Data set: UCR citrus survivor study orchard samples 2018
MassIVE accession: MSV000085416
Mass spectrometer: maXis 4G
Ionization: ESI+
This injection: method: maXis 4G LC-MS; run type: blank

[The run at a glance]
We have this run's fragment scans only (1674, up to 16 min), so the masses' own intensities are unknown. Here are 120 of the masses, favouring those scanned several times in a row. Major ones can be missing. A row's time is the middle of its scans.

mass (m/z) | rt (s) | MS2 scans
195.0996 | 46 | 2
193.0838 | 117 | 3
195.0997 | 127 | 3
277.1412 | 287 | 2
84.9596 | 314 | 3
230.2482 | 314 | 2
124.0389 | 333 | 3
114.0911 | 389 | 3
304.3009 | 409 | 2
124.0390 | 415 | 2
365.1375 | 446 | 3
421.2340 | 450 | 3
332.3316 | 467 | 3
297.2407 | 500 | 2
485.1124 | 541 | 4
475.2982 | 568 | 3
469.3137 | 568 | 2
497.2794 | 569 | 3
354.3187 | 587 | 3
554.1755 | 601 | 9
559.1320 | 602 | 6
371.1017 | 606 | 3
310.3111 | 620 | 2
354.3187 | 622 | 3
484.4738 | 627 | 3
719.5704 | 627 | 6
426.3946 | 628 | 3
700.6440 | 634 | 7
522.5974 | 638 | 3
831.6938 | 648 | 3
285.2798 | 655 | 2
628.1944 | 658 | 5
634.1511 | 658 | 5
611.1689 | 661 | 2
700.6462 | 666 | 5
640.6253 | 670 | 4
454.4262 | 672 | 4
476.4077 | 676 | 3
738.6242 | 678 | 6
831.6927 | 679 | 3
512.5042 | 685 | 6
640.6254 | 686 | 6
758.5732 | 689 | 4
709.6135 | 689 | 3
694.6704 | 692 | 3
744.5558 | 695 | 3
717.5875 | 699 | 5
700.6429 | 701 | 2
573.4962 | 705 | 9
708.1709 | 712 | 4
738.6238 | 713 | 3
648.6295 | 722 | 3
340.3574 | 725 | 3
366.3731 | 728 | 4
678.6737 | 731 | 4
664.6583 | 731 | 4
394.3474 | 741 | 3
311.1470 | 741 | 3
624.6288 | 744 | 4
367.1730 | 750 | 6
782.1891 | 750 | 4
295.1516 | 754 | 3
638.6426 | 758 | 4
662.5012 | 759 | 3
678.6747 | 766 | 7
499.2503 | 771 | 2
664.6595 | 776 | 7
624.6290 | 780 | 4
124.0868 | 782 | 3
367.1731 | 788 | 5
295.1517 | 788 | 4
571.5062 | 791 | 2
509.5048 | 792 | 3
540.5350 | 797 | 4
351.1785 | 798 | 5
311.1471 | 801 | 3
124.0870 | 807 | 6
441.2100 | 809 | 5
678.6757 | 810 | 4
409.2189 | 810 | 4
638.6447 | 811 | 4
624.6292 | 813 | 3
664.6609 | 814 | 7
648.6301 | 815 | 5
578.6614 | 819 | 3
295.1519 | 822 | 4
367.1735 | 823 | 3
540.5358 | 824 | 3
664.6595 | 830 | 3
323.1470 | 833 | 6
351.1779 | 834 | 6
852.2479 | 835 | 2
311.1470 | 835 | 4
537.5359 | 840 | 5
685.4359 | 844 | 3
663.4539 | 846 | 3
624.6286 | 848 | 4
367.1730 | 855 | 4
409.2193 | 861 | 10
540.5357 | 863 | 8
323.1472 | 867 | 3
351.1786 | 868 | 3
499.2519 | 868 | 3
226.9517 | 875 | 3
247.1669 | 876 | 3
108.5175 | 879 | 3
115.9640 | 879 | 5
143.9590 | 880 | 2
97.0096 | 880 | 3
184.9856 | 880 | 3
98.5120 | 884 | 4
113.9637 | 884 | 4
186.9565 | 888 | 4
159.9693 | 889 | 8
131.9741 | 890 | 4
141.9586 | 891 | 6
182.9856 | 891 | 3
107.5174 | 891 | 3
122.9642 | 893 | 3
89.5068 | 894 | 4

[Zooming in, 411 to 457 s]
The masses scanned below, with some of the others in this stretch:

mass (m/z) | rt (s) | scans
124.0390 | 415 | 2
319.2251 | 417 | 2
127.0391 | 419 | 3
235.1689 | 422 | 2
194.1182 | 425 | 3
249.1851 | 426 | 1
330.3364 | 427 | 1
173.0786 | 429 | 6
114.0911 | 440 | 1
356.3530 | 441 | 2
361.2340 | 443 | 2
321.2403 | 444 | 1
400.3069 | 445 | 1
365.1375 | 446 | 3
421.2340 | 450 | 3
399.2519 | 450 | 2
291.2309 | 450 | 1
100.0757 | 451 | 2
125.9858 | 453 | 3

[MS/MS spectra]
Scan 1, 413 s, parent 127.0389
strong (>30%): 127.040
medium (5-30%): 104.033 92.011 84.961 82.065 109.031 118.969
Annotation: Best ion formula, uncertain: C6H7O3+.

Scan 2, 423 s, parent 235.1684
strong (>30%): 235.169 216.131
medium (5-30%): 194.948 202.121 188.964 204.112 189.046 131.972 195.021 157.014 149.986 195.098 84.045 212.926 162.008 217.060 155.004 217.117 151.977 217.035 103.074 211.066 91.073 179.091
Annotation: Best ion formula, uncertain: C15H23O2+. A better scan would help confirm this.

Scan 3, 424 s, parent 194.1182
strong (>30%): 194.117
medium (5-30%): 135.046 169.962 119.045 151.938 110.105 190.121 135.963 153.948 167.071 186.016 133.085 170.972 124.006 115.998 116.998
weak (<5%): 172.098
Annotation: Best ion formula, uncertain: C11H16NO2+. A better scan would help confirm this.

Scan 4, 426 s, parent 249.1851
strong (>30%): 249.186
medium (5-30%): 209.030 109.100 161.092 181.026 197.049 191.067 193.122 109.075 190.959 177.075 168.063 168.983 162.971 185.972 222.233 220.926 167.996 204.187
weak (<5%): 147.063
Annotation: Best ion formula, uncertain: C16H25O2+. This spectrum alone may not be enough to confirm it. Some main peaks are unassigned, so the spectrum may be mixed.

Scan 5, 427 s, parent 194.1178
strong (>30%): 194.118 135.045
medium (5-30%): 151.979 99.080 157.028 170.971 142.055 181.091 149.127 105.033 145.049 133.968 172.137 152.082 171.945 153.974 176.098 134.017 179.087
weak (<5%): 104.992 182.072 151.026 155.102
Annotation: Best ion formula, uncertain: C11H16NO2+.

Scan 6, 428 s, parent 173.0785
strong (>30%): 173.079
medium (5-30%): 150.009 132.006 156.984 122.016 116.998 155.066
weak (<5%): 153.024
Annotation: Best ion formula, uncertain: C6H14NaO4+. This spectrum alone may not be enough to confirm it.

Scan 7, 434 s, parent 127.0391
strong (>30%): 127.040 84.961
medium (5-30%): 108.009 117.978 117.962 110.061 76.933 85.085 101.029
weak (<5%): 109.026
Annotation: Best ion formula, uncertain: C6H7O3+.

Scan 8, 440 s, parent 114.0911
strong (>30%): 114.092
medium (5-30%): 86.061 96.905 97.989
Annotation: C6H12NO+; most likely C6H11NO as [M+H]+. No structure assigned.

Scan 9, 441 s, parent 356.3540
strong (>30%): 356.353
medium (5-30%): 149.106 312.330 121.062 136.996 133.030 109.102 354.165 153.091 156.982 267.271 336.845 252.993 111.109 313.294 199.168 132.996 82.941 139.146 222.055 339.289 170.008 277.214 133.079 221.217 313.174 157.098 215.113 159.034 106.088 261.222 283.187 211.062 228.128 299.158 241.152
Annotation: Best ion formula, uncertain: C22H46NO2+. A better scan would help confirm this. Some main peaks are unassigned, so the spectrum may be mixed.

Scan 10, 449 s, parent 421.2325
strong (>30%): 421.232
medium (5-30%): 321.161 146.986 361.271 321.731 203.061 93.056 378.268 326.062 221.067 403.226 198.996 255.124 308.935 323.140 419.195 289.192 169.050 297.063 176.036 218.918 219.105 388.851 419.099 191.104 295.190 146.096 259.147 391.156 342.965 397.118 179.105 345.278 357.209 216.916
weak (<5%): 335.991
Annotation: Best ion formula, uncertain: C18H39NaO7P+. A better scan would help confirm this.

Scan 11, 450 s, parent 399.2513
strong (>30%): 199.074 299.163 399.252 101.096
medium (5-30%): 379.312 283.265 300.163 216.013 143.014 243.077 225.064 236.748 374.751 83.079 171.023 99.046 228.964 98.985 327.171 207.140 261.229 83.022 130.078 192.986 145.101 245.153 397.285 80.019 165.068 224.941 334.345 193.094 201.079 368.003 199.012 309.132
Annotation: [M+H]+ of C18H39O7P; probably Tri(butoxyethyl)phosphate, CCCCOCCOP(=O)(OCCOCCCC)OCCOCCCC or a near isomer. Confidence 0.86.
Assigned peaks: 98.985 H4O4P+ | 101.096 C6H13O+ | 145.101 C11H13+ | 165.068 C6H14O3P+ | 199.074 C6H16O5P+ | 299.163 C12H28O6P+ (C6H12O lost) | 399.252 C18H40O7P+ precursor
Candidates for C18H39O7P [M+H]+, with the chance of each: Tri(butoxyethyl)phosphate, CCCCOCCOP(=O)(OCCOCCCC)OCCOCCCC, p=61% | tris[1-(2-methylpropoxy)ethyl] phosphate, CC(C)COC(C)OP(=O)(OC(C)OCC(C)C)OC(C)OCC(C)C, p=7% | something else, p=32%

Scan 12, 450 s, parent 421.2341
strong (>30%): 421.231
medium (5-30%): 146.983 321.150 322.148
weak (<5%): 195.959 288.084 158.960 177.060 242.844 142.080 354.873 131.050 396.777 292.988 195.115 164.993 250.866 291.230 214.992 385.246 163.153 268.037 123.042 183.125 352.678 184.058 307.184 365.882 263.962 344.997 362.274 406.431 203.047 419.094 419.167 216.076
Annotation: Comes out with scan 11, and together they fit one molecule, C18H39O7P, as [M+H]+ there and [M+Na]+ here. That would make the ion C18H39NaO7P+.

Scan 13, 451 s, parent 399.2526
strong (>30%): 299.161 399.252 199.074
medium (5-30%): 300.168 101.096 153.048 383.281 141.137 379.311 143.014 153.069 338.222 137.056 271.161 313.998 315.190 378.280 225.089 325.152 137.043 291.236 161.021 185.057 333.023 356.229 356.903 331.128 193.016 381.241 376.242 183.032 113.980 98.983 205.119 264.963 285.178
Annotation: Tentatively Tri(butoxyethyl)phosphate, CCCCOCCOP(=O)(OCCOCCCC)OCCOCCCC (C18H39O7P, [M+H]+).

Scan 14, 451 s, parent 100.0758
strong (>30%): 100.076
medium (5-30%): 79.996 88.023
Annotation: Best ion formula, uncertain: C5H10NO+. A better scan would help confirm this.

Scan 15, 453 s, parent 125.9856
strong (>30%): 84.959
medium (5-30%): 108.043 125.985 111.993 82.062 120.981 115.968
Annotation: Likely inorganic or metal-containing ion. A better scan would help confirm this. Confidence 0.58.

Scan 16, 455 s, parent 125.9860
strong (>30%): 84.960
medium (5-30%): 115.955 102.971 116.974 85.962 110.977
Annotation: Likely calcium adduct ion: CaC3H4NO2+. Confidence 0.65.

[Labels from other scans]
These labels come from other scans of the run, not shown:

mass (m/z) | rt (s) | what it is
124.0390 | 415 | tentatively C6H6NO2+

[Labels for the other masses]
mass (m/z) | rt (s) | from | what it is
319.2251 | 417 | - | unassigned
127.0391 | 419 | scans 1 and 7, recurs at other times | tentatively C6H7O3+ (perhaps background, or a peak's tail)
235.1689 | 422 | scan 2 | tentatively C15H23O2+
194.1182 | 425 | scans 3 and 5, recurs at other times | tentatively C11H16NO2+ (perhaps background, or a peak's tail)
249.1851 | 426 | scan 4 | tentatively C16H25O2+ (the spectrum may be mixed)
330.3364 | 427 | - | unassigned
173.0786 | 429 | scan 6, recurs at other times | tentatively C6H14NaO4+ (perhaps background, or a peak's tail)
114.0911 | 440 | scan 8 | probably C6H11NO [M+H]+
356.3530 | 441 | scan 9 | tentatively C22H46NO2+ (the spectrum may be mixed)
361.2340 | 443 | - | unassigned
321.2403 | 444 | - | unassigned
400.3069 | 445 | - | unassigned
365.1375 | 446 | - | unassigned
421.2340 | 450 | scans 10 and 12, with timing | probably [M+Na]+ of the molecule that gives 399.2519 (likely Tri(butoxyethyl)phosphate or an isomer), usually a lab contaminant
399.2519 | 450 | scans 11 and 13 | likely Tri(butoxyethyl)phosphate or an isomer, C18H39O7P [M+H]+, usually a lab contaminant
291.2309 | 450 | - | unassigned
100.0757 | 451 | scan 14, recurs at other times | tentatively C5H10NO+ (perhaps background, or a peak's tail)
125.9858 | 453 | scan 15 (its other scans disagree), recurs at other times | probably an inorganic or metal-containing ion (perhaps background, or a peak's tail)

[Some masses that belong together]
- At 450 s, 2 masses probably come from one molecule, likely Tri(butoxyethyl)phosphate or an isomer (C18H39O7P), usually a lab contaminant: 399.2519 [M+H]+ and 421.2340 [M+Na]+.